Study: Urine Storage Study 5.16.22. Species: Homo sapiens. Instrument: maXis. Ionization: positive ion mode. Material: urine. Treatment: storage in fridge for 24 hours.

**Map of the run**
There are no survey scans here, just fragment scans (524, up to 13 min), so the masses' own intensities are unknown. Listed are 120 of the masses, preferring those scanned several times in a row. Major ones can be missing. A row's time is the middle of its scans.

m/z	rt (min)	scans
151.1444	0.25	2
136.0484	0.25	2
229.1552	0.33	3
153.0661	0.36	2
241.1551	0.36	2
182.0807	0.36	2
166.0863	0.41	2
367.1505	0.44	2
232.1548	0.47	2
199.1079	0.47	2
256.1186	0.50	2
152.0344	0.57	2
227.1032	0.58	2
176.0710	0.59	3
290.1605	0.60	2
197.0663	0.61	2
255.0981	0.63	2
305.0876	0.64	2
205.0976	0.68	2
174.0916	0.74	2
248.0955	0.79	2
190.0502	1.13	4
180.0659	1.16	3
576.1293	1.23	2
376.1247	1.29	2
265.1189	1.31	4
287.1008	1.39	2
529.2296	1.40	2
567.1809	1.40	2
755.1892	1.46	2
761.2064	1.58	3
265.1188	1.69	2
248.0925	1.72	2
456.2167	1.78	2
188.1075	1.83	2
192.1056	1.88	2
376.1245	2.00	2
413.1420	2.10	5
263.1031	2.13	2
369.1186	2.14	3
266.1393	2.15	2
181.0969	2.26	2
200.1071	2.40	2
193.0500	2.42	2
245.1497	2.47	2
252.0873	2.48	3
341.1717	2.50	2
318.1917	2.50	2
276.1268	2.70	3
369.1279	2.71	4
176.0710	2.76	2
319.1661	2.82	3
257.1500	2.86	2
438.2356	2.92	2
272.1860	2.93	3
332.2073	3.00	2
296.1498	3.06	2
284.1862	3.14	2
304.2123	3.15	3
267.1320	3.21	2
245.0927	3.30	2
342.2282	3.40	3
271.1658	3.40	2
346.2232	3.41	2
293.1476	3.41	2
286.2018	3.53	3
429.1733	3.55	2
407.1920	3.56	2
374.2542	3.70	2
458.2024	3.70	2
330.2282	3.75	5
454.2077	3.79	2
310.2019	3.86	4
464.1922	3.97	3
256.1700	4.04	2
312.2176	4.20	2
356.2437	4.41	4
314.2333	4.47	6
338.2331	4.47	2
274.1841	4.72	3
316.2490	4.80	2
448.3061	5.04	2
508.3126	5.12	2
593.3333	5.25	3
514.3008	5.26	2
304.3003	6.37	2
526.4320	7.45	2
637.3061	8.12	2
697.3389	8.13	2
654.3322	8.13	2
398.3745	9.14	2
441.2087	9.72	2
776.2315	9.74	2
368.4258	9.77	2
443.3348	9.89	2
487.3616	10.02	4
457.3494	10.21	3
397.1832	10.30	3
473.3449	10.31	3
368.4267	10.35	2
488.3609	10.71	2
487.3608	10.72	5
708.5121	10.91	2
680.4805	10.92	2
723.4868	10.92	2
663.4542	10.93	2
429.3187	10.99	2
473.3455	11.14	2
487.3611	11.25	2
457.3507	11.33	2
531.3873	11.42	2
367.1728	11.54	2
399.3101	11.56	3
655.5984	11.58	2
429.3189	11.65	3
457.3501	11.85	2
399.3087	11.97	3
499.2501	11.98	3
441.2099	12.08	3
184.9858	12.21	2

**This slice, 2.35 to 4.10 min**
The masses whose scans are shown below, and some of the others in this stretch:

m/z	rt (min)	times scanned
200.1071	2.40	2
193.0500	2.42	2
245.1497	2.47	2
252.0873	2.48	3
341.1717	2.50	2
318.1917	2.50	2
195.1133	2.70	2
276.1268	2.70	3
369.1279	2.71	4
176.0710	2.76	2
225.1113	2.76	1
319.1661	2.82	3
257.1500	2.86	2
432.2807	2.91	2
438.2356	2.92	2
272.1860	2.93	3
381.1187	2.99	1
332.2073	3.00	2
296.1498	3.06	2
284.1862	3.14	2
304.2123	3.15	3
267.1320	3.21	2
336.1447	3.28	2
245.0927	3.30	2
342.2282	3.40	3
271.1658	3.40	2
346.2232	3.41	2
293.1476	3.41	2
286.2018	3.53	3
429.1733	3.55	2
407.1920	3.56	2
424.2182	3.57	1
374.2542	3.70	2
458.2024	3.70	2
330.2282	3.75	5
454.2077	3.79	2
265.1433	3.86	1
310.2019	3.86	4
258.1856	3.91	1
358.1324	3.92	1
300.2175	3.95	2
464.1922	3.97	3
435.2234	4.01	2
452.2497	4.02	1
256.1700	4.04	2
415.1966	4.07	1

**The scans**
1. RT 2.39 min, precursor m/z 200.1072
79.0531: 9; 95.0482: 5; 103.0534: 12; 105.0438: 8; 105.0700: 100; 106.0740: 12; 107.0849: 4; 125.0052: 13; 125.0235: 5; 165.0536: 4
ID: Tentative composition C13H14NO+. The call may need more than this one scan. Estimated probability 0.84.

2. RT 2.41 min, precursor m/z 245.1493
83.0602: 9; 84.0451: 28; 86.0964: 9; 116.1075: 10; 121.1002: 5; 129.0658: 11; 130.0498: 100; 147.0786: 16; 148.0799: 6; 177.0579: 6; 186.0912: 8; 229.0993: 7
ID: Mass differences fit C5H7NO3 to 116.1075. Assigned ions: 130.0498 C5H8NO3+, 129.0658 C5H9N2O2+, 84.0451 C4H6NO+. [M+H]+ of C11H20N2O4, probably hexanoylglutamine, CCCCCC(=O)NC(CCC(N)=O)C(=O)O. Estimated probability 0.76. Likely class: Carboxylic acids and derivatives.
Possible structures for C11H20N2O4 [M+H]+ (probability): hexanoylglutamine, CCCCCC(=O)NC(CCC(N)=O)C(=O)O: 0.76; not listed: 0.24

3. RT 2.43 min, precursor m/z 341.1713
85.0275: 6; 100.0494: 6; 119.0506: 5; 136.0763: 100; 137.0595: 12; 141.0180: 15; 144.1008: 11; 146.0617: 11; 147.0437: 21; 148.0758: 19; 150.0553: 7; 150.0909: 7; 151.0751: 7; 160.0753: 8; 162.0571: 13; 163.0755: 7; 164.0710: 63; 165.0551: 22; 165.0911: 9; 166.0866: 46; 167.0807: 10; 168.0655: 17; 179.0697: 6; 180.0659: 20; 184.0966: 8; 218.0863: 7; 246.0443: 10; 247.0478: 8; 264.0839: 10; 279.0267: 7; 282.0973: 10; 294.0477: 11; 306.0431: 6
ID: Mass differences fit C3H9N to 282.0973. Assigned product ions: 166.0866 C9H12NO2+, 165.0551 C9H9O3+, 164.0710 C9H10NO2+, 136.0763 C8H10NO+. Tentative composition C16H25N2O6+. Estimated probability 0.59.

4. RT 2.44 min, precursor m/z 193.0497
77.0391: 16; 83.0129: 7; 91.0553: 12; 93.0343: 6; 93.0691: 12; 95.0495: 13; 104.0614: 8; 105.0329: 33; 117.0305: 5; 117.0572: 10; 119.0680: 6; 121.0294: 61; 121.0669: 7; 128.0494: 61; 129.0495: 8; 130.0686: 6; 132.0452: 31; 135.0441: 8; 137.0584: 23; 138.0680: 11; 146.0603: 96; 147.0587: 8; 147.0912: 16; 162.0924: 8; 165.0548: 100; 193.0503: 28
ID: Mass differences fit CO to 165.0548. Fragments: 165.0548 C9H9O3+, 121.0294 C7H5O2+. Tentative composition C10H9O4+. Estimated probability 0.89.

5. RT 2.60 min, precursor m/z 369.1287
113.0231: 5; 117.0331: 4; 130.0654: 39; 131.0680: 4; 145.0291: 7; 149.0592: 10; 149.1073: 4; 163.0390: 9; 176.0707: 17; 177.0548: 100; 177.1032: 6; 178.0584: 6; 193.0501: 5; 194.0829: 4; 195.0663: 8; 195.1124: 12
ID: Ion C16H21N2O8+, likely [M+NH4]+ of C16H17NO8; structure open. This scan alone may not settle the call. Estimated probability 0.72.
Possible structures for C16H17NO8 [M+NH4]+ (probability): Indolylacetylglucuronide, O=C(Cc1c[nH]c2ccccc12)OC1OC(C(=O)O)C(O)C(O)C1O: 0.09; O=C(O)Cc1cn(C2OC(C(=O)O)C(O)C(O)C2O)c2ccccc12 (in silico): 0.03; not listed: 0.88

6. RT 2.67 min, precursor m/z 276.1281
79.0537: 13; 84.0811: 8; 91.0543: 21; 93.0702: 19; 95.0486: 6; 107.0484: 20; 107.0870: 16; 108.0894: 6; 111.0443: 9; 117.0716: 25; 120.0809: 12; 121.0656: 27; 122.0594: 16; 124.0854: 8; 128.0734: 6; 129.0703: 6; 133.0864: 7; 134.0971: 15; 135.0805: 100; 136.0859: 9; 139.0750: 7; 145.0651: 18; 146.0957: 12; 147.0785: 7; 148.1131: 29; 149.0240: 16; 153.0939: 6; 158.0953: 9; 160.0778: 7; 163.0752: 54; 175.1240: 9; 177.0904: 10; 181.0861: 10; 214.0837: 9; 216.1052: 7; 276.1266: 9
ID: By mass alone: 148.1131 C10H14N+, 134.0971 C9H12N+, 120.0809 C8H10N+, 93.0702 C7H9+, 91.0543 C7H7+. Often a marker: 91.0543 (benzyl or tropylium); isomers are possible. No confident formula. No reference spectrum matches.

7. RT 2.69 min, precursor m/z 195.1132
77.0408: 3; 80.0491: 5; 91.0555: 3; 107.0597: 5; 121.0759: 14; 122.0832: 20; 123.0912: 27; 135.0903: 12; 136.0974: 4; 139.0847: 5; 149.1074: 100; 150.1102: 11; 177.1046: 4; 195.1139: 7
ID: Mass differences fit CH2O2 to 149.1074. Ion C10H15N2O2+, likely [M+H]+ of C10H14N2O2; structure open. This scan alone may not settle the call. Estimated probability 0.84.

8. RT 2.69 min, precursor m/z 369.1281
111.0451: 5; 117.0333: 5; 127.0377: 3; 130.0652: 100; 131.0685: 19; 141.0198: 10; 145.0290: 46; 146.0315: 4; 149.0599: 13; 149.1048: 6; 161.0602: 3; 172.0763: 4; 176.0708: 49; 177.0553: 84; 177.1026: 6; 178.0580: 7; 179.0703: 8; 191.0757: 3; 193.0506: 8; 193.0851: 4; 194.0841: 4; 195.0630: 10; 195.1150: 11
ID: Assigned ions: 177.0553 C10H9O3+, 130.0652 C9H8N+. Ion C16H21N2O8+, likely [M+NH4]+ of C16H17NO8; structure open. Estimated probability 0.76.
Possible structures for C16H17NO8 [M+NH4]+ (probability): Indolylacetylglucuronide, O=C(Cc1c[nH]c2ccccc12)OC1OC(C(=O)O)C(O)C(O)C1O: 0.13; O=C(O)Cc1cn(C2OC(C(=O)O)C(O)C(O)C2O)c2ccccc12 (in silico): 0.04; not listed: 0.83

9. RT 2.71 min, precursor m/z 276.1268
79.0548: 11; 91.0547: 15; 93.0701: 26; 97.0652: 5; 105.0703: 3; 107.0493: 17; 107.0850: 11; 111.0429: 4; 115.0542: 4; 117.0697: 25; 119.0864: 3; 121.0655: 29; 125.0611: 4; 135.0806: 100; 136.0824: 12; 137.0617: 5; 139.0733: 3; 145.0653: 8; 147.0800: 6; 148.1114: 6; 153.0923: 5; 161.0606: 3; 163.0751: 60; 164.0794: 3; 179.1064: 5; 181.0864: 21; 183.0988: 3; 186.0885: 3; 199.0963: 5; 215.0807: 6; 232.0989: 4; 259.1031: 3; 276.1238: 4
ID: Fragments: 163.0751 C10H11O2+, 135.0806 C9H11O+, 121.0655 C8H9O+, 93.0701 C7H9+. Tentative composition C12H22NO4S+. Estimated probability 0.66.

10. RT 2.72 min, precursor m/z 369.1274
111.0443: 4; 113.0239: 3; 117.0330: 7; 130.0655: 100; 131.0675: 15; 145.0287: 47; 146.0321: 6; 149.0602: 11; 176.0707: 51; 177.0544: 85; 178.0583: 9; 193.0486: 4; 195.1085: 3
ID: Ion C16H21N2O8+, likely [M+NH4]+ of C16H17NO8; structure open. Estimated probability 0.77.
Possible structures for C16H17NO8 [M+NH4]+ (probability): Indolylacetylglucuronide, O=C(Cc1c[nH]c2ccccc12)OC1OC(C(=O)O)C(O)C(O)C1O: 0.13; O=C(O)Cc1cn(C2OC(C(=O)O)C(O)C(O)C2O)c2ccccc12 (in silico): 0.04; not listed: 0.83

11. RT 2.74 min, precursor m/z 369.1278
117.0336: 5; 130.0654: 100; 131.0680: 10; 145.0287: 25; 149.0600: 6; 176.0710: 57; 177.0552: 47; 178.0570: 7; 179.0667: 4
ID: Assigned ions: 177.0552 C10H9O3+, 176.0710 C10H10NO2+, 145.0287 C9H5O2+, 130.0654 C9H8N+. Ion C16H21N2O8+, likely [M+NH4]+ of C16H17NO8; structure open. Estimated probability 0.78.
Possible structures for C16H17NO8 [M+NH4]+ (probability): Indolylacetylglucuronide, O=C(Cc1c[nH]c2ccccc12)OC1OC(C(=O)O)C(O)C(O)C1O: 0.13; O=C(O)Cc1cn(C2OC(C(=O)O)C(O)C(O)C2O)c2ccccc12 (in silico): 0.04; not listed: 0.83

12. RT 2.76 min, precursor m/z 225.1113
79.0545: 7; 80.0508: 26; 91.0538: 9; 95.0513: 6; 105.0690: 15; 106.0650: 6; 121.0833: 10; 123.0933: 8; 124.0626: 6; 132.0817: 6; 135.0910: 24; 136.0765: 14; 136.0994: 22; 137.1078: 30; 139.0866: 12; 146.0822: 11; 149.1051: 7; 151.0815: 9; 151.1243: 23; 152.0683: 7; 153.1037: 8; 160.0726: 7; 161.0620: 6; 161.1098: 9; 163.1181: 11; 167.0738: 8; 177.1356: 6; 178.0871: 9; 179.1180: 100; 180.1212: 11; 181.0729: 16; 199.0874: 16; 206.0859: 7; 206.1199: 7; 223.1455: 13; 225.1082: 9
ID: By mass alone: 146.0822 C6H12NO3+, 132.0817 C9H10N+, 106.0650 C7H8N+, 91.0538 C7H7+, 79.0545 C6H7+. No confident formula. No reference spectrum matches.

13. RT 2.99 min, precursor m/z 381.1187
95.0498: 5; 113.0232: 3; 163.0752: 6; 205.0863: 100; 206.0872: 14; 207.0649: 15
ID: Mass differences fit C6H8O6 to 205.0863. Fragments: 207.0649 C11H11O4+, 205.0863 C12H13O3+, 163.0752 C10H11O2+, 95.0498 C6H7O+. Tentative composition C18H21O9+. Estimated probability 0.83.

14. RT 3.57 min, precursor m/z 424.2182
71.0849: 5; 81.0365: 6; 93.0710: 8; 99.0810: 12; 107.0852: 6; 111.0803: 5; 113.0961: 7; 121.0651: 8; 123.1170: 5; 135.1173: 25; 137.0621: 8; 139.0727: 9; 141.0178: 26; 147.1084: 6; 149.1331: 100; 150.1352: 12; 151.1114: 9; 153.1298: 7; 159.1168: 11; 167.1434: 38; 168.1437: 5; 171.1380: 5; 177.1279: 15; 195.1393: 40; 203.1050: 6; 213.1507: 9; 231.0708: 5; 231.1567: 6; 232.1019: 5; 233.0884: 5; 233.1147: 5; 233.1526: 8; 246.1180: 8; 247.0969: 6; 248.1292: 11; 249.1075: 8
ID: Assigned ions: 195.1393 C12H19O2+, 167.1434 C11H19O+, 149.1331 C11H17+, 141.0178 C6H5O4+. Ion C18H34NO10+, likely [M+NH4]+ of C18H30O10; structure open. Estimated probability 0.89.

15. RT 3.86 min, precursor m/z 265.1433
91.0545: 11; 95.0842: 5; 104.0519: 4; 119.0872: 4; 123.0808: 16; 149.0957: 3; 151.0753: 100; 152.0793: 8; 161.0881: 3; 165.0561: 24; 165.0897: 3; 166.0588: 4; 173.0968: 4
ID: Ion C15H21O4+, likely [M+H]+ of C15H20O4; structure open. This scan alone may not settle the call. Estimated probability 0.73.
Possible structures for C15H20O4 [M+H]+ (probability): Gamma-CEHC, Cc1c(O)cc2c(c1C)OC(C)(CCC(=O)O)CC2: 0.28; Cc1cc(O)c(C)c2c1OC(C)(CCC(=O)O)CC2: 0.07; not listed: 0.65

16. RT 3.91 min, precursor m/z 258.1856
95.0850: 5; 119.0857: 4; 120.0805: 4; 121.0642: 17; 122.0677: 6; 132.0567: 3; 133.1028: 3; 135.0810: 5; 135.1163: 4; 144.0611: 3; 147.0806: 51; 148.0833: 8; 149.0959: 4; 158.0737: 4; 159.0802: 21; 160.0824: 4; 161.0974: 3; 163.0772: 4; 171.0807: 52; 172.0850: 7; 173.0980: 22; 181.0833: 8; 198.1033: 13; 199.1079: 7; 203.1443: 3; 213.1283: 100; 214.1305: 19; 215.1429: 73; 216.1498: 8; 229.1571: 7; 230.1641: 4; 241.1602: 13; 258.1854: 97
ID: Assigned ions: 215.1429 C15H19O+, 213.1283 C15H17O+. Ion formula C17H24NO+; adduct and structure open. Estimated probability 1.00. Likely class: Morphinans.

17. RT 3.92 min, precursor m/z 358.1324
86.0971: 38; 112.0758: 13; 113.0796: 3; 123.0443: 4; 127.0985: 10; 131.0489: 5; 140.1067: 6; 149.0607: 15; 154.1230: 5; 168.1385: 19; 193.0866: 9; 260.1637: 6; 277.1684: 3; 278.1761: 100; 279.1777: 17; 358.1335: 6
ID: Assigned ions: 278.1761 C16H24NO3+, 86.0971 C5H12N+. Ion C16H24NO6S+, likely [M+H]+ of C16H23NO6S; structure open. Estimated probability 0.96.
Possible structures for C16H23NO6S [M+H]+ (probability): Desmethyltetrahydropiperine sulfate, O=C(CCCCc1ccc(O)c(OS(=O)(=O)O)c1)N1CCCCC1: 0.42; O=C(CCCCc1ccc(OS(=O)(=O)O)c(O)c1)N1CCCCC1 (in silico): 0.07; not listed: 0.51

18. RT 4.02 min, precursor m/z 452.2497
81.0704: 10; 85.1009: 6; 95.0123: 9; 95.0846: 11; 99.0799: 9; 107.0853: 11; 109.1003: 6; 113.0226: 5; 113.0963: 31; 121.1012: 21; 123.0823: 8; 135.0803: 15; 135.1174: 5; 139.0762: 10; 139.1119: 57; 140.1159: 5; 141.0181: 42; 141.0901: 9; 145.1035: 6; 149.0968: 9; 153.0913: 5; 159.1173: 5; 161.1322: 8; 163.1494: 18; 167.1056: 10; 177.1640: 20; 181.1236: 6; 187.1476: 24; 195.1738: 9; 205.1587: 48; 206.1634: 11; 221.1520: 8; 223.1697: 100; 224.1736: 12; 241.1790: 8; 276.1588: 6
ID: Peaks explained: 223.1697 C14H23O2+, 205.1587 C14H21O+, 141.0181 C6H5O4+, 139.1119 C9H15O+. Ion C20H38NO10+, likely [M+NH4]+ of C20H34O10; structure open. Estimated probability 0.95.

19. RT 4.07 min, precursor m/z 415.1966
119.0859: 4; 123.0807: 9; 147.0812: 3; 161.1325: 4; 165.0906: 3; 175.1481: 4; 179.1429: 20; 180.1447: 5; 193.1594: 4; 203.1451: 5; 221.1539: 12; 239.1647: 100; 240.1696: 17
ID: Assigned ions: 239.1647 C14H23O3+, 179.1429 C12H19O+. Ion C20H31O9+, likely [M+H]+ of C20H30O9; structure open. Estimated probability 0.94.

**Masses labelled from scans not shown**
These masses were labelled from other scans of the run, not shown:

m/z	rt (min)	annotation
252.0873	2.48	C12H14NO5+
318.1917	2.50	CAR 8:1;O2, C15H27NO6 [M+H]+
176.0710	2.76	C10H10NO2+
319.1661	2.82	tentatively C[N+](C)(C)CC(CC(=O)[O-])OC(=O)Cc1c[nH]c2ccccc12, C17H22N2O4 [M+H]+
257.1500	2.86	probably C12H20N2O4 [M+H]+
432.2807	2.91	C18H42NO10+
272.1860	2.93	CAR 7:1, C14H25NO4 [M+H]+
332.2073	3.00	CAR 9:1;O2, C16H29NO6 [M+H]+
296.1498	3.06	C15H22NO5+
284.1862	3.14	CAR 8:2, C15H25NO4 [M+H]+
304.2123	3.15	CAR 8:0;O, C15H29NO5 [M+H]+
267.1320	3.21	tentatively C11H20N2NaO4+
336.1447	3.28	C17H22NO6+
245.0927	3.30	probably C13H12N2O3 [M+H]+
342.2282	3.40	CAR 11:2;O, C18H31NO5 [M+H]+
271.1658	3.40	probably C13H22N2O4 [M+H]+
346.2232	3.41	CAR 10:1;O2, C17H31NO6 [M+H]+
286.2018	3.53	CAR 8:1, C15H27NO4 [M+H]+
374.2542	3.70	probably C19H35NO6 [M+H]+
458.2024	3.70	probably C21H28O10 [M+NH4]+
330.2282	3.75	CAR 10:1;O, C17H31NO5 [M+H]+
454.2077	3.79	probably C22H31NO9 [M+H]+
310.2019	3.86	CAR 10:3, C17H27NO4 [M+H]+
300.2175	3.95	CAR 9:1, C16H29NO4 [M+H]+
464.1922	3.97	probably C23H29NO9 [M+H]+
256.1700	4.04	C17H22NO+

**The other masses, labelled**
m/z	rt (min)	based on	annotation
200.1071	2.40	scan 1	tentatively C13H14NO+
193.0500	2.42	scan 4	tentatively C10H9O4+
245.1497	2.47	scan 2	likely hexanoylglutamine, C11H20N2O4 [M+H]+
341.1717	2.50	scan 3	tentatively C16H25N2O6+
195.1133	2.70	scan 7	probably C10H14N2O2 [M+H]+
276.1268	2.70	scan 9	tentatively C12H22NO4S+
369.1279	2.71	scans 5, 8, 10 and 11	probably C16H17NO8 [M+NH4]+
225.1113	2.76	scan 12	no label
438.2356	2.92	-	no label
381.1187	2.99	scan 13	tentatively C18H21O9+
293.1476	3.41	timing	probably [M+Na]+ of the molecule that gives 271.1658 (C13H22N2O4)
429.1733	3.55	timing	probably [M+Na]+ of the molecule that gives 424.2182 (C18H30O10)
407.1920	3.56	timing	probably [M+H]+ of the molecule that gives 424.2182 (C18H30O10)
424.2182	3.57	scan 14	probably C18H30O10 [M+NH4]+
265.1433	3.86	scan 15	probably C15H20O4 [M+H]+
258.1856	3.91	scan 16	C17H24NO+
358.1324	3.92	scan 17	probably C16H23NO6S [M+H]+
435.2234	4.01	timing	probably [M+H]+ of the molecule that gives 452.2497 (C20H34O10)
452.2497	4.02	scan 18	probably C20H34O10 [M+NH4]+
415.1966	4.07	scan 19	probably C20H30O9 [M+H]+

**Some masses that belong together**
- At 3.40 min, 2 masses probably come from one molecule, C13H22N2O4: 271.1658 [M+H]+ and 293.1476 [M+Na]+.
- At 3.57 min, 3 masses probably come from one molecule, C18H30O10: 424.2182 [M+NH4]+, 407.1920 [M+H]+ and 429.1733 [M+Na]+.
- At 4.02 min, 2 masses probably come from one molecule, C20H34O10: 452.2497 [M+NH4]+ and 435.2234 [M+H]+.